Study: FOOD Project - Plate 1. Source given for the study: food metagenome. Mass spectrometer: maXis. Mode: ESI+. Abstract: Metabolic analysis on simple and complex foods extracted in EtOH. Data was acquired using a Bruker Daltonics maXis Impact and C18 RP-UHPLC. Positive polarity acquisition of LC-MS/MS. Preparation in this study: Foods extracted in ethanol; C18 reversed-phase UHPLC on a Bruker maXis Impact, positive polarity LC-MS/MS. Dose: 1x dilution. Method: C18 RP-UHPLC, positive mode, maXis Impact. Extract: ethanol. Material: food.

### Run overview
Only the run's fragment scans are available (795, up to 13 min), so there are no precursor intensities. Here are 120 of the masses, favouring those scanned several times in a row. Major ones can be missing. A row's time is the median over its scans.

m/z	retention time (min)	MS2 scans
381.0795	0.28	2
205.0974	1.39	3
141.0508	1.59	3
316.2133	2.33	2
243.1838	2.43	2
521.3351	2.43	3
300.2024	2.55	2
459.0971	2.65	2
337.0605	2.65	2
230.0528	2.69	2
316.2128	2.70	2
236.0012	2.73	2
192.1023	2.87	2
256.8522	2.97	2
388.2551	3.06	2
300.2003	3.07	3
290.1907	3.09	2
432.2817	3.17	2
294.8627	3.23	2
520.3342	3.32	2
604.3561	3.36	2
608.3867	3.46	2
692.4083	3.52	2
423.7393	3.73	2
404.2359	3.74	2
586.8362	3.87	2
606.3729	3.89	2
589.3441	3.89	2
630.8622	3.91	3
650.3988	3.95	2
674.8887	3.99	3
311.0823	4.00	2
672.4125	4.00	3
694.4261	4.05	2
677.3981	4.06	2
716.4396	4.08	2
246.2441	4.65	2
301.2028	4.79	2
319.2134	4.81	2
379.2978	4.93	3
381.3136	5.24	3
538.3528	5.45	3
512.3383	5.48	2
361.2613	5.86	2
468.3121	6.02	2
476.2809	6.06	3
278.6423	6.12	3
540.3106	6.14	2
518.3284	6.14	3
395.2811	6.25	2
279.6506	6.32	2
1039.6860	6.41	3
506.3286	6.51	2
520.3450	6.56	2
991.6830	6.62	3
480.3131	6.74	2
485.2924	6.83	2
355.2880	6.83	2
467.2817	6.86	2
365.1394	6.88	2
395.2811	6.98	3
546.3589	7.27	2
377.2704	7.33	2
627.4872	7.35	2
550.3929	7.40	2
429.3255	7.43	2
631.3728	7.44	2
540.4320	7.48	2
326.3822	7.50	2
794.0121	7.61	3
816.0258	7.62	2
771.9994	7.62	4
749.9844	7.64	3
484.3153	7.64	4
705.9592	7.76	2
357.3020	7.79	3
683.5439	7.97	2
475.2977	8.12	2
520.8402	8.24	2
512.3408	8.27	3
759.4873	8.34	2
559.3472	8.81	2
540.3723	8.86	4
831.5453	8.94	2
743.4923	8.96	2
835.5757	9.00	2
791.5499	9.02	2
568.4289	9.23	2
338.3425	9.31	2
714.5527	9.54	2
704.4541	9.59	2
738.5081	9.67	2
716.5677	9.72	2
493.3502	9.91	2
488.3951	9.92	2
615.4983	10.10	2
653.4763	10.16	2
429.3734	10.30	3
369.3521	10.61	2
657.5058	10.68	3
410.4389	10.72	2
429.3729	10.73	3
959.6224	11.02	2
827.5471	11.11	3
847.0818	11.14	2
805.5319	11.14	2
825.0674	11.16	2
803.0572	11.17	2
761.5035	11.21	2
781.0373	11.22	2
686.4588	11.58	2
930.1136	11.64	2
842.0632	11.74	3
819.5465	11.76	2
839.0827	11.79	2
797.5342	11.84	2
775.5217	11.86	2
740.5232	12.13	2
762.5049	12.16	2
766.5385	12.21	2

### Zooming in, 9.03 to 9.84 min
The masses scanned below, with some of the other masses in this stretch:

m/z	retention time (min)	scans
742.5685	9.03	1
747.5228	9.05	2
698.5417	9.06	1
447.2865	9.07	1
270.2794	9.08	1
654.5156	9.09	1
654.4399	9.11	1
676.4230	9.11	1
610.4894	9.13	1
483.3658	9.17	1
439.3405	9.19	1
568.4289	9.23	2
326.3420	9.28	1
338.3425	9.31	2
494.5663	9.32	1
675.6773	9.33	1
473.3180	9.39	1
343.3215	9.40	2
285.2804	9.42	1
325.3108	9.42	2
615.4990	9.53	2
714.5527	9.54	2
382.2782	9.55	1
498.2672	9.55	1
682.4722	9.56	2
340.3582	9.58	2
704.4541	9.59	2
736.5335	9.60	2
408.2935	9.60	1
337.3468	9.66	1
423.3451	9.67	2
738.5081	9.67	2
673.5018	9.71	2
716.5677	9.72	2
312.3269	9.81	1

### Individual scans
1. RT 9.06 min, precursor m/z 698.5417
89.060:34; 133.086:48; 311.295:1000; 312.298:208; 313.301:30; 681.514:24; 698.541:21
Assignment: [M+NH4]+ of C36H72O11; probably CCCCCCCCCCCCCCCCCC(=O)OCCOCCOCCOCCOCCOCCOCCOCCOCCO or a near isomer.
Peaks:
698.541: C36H76NO11+ (precursor)
311.295: C20H39O2+
133.086: C6H13O3+

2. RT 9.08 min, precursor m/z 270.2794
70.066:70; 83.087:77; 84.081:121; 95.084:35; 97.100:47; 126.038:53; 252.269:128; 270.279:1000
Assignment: C17H36NO+; most likely C17H35NO as [M+H]+. No structure assigned.
Candidates for C17H35NO [M+H]+, with the chance of each:
1-aminoheptadec-3-en-2-ol, CCCCCCCCCCCCCC=CC(O)CN (7%)
N,N-dimethylpentadec-1-en-1-amine oxide, CCCCCCCCCCCCCC=C[N+](C)(C)[O-] (6%)
3-(tetradec-1-enylamino)propan-1-ol, CCCCCCCCCCCCC=CNCCCO (3%)
other (84%)
Peaks:
270.279: C17H36NO+ (precursor)
252.269: C17H34N+ loss of H2O
84.081: C5H10N+ loss of C12H26O
83.087: C6H11+ loss of C11H25NO
70.066: C4H8N+

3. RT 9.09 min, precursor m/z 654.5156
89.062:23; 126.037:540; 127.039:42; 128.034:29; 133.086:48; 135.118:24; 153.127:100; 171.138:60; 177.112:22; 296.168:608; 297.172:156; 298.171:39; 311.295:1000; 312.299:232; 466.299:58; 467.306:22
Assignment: Tentative composition C34H72NO10+.

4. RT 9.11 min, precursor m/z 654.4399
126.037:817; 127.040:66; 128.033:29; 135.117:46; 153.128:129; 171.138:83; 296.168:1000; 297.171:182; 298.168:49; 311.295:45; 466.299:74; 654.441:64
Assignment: Formula candidates: C34H65NNaO7S+, score 0.13. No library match.

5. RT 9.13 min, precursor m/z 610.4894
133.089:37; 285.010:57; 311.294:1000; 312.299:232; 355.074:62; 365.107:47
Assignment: [M+NH4]+ of C32H64O9; a weak lead is CCCCCCCCCCCCCCCCCC(=O)OCCOCCOCCOCCOCCOCCOCCO or something close to it. Class: Fatty Acyls.
Peaks:
311.294: C20H39O2+

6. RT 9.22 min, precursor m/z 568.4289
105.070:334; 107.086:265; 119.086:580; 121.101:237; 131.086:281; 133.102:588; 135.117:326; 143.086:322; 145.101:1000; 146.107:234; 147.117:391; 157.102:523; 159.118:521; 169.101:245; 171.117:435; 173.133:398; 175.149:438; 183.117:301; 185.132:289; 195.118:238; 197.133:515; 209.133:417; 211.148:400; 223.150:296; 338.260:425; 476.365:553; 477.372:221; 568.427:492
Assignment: Small ions: 159.118 C12H15+, 157.102 C12H13+, 133.102 C10H13+. Formula candidates: C36H59NO2P+, score 0.08. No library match.

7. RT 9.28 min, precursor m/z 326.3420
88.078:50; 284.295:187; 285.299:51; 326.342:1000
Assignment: The ion is C21H44NO+.
Candidates for C21H43NO [M+H]+, with the chance of each:
16-methyl-N-propan-2-ylheptadecanamide, CC(C)CCCCCCCCCCCCCCC(=O)NC(C)C (23%)
N-propan-2-yloctadecanamide, CCCCCCCCCCCCCCCCCC(=O)NC(C)C (15%)
N-propyloctadecanamide, CCCCCCCCCCCCCCCCCC(=O)NCCC (4%)
other (58%)
Peaks:
326.342: C21H44NO+ (precursor)
284.295: C18H38NO+ loss of C3H6

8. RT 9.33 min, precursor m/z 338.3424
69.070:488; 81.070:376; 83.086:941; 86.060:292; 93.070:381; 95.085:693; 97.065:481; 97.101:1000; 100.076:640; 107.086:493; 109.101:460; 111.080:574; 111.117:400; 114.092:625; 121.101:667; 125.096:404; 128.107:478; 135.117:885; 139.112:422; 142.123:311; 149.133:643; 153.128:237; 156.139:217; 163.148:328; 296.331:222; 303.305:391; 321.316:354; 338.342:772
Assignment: The ion is C22H44NO+. Class: Fatty Acyls.
Peaks:
338.342: C22H44NO+ (precursor)
321.316: C22H41O+ loss of NH3
303.305: C22H39+ loss of H2O + NH3
296.331: C20H42N+ loss of C2H2O
163.148: C12H19+
156.139: C9H18NO+ loss of C13H26
153.128: C10H17O+ loss of C12H27N
149.133: C11H17+
142.123: C8H16NO+ loss of C14H28
139.112: C9H15O+ loss of C13H29N
135.117: C10H15+
128.107: C7H14NO+
125.096: C8H13O+
121.101: C9H13+
114.092: C6H12NO+
111.117: C8H15+
111.080: C7H11O+
109.101: C8H13+
107.086: C8H11+
100.076: C5H10NO+
97.101: C7H13+
97.065: C6H9O+
95.085: C7H11+
93.070: C7H9+
86.060: C4H8NO+
83.086: C6H11+
81.070: C6H9+
69.070: C5H9+

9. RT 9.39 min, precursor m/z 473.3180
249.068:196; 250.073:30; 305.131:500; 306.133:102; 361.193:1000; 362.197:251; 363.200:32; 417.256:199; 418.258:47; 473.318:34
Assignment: C29H46O3P+; most likely C29H45O3P as [M+H]+. No structure assigned. Class: Benzene and substituted derivatives.
Candidates for C29H45O3P [M+H]+, with the chance of each:
CC(C)(C)c1ccc(OP(C)(=O)Oc2ccc(C(C)(C)C)cc2C(C)(C)C)c(C(C)(C)C)c1 (25%)
bis(2,4-ditert-butylphenyl) methyl phosphite, COP(Oc1ccc(C(C)(C)C)cc1C(C)(C)C)Oc1ccc(C(C)(C)C)cc1C(C)(C)C (14%)
Cc1cc(C(C)(C)C)c(OP(O)Oc2ccc(C(C)(C)C)cc2C(C)(C)C)c(C(C)(C)C)c1 (11%)
other (50%)
Peaks:
473.318: C29H46O3P+ (precursor)
417.256: C25H38O3P+ loss of C4H8
361.193: C21H30O3P+ loss of C8H16
305.131: C17H22O3P+ loss of C12H24
249.068: C13H14O3P+

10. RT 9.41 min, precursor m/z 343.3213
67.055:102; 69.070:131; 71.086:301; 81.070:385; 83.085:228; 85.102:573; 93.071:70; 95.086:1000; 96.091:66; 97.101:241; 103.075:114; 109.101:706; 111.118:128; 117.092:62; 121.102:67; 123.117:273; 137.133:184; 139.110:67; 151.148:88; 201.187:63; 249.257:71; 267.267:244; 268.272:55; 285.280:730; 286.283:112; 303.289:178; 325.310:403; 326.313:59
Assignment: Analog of MG 18:0; mass difference -15.9949, -O. Ion C21H43O3+, neutral C21H42O3. The link is tentative.
Peaks:
325.310: C21H41O2+ loss of H2O
285.280: C18H37O2+ loss of C3H6O
267.267: C18H35O+ loss of C3H8O2
249.257: C18H33+
151.148: C11H19+
137.133: C10H17+
123.117: C9H15+
121.102: C9H13+
111.118: C8H15+
109.101: C8H13+
103.075: C5H11O2+
97.101: C7H13+
95.086: C7H11+
85.102: C6H13+
83.085: C6H11+
81.070: C6H9+
71.086: C5H11+
69.070: C5H9+
67.055: C5H7+

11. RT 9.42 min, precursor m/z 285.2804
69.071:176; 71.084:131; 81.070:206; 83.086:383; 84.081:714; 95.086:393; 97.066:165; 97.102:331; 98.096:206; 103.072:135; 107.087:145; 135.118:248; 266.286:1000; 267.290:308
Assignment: Small ions: 97.102 C7H13+, 84.081 C5H10N+, 83.086 C6H11+, 69.071 C5H9+. No confident formula. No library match.

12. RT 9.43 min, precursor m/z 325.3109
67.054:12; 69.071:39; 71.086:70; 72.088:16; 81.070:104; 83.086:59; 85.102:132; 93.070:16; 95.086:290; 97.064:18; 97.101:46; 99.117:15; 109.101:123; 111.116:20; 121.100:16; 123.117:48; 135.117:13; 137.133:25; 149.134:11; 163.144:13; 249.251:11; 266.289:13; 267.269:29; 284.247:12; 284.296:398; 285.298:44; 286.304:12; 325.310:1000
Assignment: The ion is C21H41O2+.
Peaks:
325.310: C21H41O2+ (precursor)
267.269: C18H35O+ loss of C3H6O
137.133: C10H17+ loss of C11H24O2
123.117: C9H15+
109.101: C8H13+
97.101: C7H13+
97.064: C6H9O+
95.086: C7H11+
93.070: C7H9+
85.102: C6H13+
83.086: C6H11+
81.070: C6H9+
71.086: C5H11+
69.071: C5H9+

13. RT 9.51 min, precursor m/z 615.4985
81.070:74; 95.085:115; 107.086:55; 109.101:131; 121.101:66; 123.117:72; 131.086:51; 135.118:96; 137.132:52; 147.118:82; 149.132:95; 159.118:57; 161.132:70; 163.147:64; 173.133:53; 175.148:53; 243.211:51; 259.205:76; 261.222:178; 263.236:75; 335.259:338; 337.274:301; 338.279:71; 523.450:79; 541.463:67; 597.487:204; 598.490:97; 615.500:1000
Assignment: Tentative composition C39H67O5+.
Peaks:
615.500: C39H67O5+ (precursor)
597.487: C39H65O4+ loss of H2O
541.463: C36H61O3+ loss of C3H6O2
523.450: C36H59O2+ loss of C3H8O3
337.274: C21H37O3+
335.259: C21H35O3+
263.236: C18H31O+
261.222: C18H29O+
259.205: C18H27O+
243.211: C18H27+
175.148: C13H19+
173.133: C13H17+
161.132: C12H17+
159.118: C12H15+
149.132: C11H17+
147.118: C11H15+
137.132: C10H17+
135.118: C10H15+
131.086: C10H11+
123.117: C9H15+
121.101: C9H13+
109.101: C8H13+
107.086: C8H11+
95.085: C7H11+
81.070: C6H9+

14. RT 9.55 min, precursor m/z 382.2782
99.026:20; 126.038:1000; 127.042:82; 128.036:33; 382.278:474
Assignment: C22H40NO2S+; most likely C22H39NO2S as [M+H]+. No structure assigned.
Candidates for C22H39NO2S [M+H]+, with the chance of each:
CCCCCCCCCCCCCCCC(=O)OCCc1scnc1C (in silico) (23%)
other (77%)
Peaks:
382.278: C22H40NO2S+ (precursor)
126.038: C6H8NS+

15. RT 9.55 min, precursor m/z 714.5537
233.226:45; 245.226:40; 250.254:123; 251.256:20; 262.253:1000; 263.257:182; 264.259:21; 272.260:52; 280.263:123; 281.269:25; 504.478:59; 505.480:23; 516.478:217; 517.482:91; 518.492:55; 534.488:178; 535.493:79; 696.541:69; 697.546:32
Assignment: A weak lead: HexCer 34:2;O3, C40H75NO9, [M+H]+.
Peaks:
696.541: C40H74NO8+ loss of H2O
534.488: C34H64NO3+ loss of C6H12O6
518.492: C34H64NO2+ loss of C6H12O7
516.478: C34H62NO2+ loss of C6H14O7
504.478: C33H62NO2+
280.263: C18H34NO+
272.260: C16H34NO2+
262.253: C18H32N+
250.254: C17H32N+
233.226: C17H29+

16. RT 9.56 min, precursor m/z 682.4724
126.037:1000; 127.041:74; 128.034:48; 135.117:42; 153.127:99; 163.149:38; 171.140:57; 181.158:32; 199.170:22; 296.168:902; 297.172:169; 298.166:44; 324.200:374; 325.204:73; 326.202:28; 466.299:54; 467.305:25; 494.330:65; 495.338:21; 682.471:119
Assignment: Formula candidates: C38H68NO7S+, score 0.61. Top candidate: [M+H]+ of C38H67NO7S. If C38H68NO7S+: assigned ions: 494.330 C28H48NO4S+, 466.299 C26H44NO4S+, 171.140 C10H19O2+, 153.127 C10H17O+, 135.117 C10H15+, 128.034 C5H6NO3+, 126.037 C6H8NS+. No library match.

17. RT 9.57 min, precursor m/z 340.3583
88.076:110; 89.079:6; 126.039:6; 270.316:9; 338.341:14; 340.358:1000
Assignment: C22H46NO+; most likely C22H45NO as [M+H]+. No structure assigned.
Candidates for C22H45NO [M+H]+, with the chance of each:
N-octadecylbutanamide, CCCCCCCCCCCCCCCCCCNC(=O)CCC (11%)
4-octadecylmorpholine, CCCCCCCCCCCCCCCCCCN1CCOCC1 (6%)
2-methyl-N-octadecylpropanamide, CCCCCCCCCCCCCCCCCCNC(=O)C(C)C (3%)
other (80%)
Peaks:
340.358: C22H46NO+ (precursor)
270.316: C18H40N+ loss of C4H6O
88.076: C4H10NO+

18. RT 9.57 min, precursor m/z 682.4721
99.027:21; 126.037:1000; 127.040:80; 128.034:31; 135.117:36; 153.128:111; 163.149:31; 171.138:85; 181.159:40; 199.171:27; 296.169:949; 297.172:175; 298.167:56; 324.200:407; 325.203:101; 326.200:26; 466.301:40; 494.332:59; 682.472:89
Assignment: Formula candidates: C38H68NO7S+, score 0.49. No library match.

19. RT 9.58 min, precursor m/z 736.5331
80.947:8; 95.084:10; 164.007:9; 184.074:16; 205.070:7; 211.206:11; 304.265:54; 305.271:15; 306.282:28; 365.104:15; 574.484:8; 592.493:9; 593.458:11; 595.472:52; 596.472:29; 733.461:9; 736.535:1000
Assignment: Comes out with scan 15, and the two masses fit one molecule, C40H75NO9, as [M+H]+ there and [M+Na]+ here. Going by this scan only: C42H75NO7P+; most likely C42H74NO7P as [M+H]+. No structure assigned. This scan alone may not settle the call.
Peaks:
736.535: C42H75NO7P+ (precursor)
574.484: C36H64NO4+ loss of C6H11O3P
306.282: C20H36NO+
304.265: C20H34NO+
211.206: C14H27O+
184.074: C5H15NO4P+
95.084: C7H11+

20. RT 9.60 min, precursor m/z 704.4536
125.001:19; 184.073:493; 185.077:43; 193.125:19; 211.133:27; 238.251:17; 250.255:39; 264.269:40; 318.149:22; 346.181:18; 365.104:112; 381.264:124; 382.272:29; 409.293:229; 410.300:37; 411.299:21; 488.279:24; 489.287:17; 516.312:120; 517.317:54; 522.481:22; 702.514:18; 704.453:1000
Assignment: Formula candidates: C36H67NO10P+, score 0.34. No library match.

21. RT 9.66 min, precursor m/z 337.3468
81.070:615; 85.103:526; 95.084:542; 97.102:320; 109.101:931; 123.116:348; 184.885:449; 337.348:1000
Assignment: Tentative composition C23H45O+. This ion alone may not settle the call.
Peaks:
337.348: C23H45O+ (precursor)
123.116: C9H15+
109.101: C8H13+
97.102: C7H13+
85.103: C6H13+
81.070: C6H9+

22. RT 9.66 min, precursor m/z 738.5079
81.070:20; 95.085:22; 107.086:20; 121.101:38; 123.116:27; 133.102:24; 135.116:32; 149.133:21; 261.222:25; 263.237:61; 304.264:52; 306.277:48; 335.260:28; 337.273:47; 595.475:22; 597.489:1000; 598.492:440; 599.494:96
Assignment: Lipid: PE 36:5 (C41H72NO8P, [M+H]+).
Peaks:
337.273: C21H37O3+
304.264: C20H34NO+
263.237: C18H31O+

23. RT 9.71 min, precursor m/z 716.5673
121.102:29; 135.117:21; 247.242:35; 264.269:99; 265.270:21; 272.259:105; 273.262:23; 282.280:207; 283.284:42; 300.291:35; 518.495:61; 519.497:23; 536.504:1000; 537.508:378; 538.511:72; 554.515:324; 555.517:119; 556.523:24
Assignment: C40H78NO9+; most likely C40H77NO9 as [M+H]+. No structure assigned.
Peaks:
554.515: C34H68NO4+ loss of C6H10O5
536.504: C34H66NO3+ loss of C6H12O6
518.495: C34H64NO2+ loss of C6H14O7
282.280: C18H36NO+
272.259: C16H34NO2+
264.269: C18H34N+

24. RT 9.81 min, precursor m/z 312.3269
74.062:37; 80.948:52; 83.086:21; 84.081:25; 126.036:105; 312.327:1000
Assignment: Small ions: 84.081 C5H10N+, 83.086 C6H11+, 74.062 C3H8NO+. No confident formula. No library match.

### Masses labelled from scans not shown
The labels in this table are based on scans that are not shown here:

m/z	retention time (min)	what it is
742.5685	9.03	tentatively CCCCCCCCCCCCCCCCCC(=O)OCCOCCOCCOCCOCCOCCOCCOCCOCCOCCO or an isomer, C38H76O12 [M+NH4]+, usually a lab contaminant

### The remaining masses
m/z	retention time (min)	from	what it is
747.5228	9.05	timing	probably [M+Na]+ of the molecule that gives 742.5685 (C38H76O12), usually a lab contaminant
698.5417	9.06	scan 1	likely CCCCCCCCCCCCCCCCCC(=O)OCCOCCOCCOCCOCCOCCOCCOCCOCCO or an isomer, C36H72O11 [M+NH4]+, usually a lab contaminant
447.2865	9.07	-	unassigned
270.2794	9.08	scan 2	probably C17H35NO [M+H]+
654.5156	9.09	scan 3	tentatively C34H72NO10+
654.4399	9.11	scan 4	unassigned
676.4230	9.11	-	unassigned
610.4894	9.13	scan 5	tentatively CCCCCCCCCCCCCCCCCC(=O)OCCOCCOCCOCCOCCOCCOCCO or an isomer, C32H64O9 [M+NH4]+, usually a lab contaminant
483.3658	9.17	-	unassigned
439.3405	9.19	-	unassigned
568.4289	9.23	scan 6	unassigned
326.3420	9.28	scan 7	C21H44NO+
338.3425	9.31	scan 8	C22H44NO+
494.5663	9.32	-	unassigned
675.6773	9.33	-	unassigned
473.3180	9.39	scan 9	probably C29H45O3P [M+H]+
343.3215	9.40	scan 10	C21H43O3+
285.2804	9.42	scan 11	unassigned
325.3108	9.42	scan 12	C21H41O2+
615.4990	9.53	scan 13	tentatively C39H67O5+
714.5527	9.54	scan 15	tentatively HexCer 34:2;O3, C40H75NO9 [M+H]+
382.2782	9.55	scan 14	probably C22H39NO2S [M+H]+
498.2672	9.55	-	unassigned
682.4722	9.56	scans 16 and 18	unassigned
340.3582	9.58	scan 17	probably C22H45NO [M+H]+
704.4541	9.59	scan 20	unassigned
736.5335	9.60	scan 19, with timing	probably C42H74NO7P [M+H]+, though it may just be [M+Na]+ of the molecule that gives 714.5527 (tentatively HexCer 34:2;O3)
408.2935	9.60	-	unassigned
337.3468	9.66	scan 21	tentatively C23H45O+
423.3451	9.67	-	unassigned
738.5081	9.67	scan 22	PE 36:5, C41H72NO8P [M+H]+
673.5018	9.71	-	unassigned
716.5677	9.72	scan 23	probably C40H77NO9 [M+H]+
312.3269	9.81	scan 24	unassigned

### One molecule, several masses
- At 9.03 min, 2 masses probably come from one molecule, tentatively CCCCCCCCCCCCCCCCCC(=O)OCCOCCOCCOCCOCCOCCOCCOCCOCCOCCO or an isomer (C38H76O12), usually a lab contaminant: 742.5685 [M+NH4]+ and 747.5228 [M+Na]+.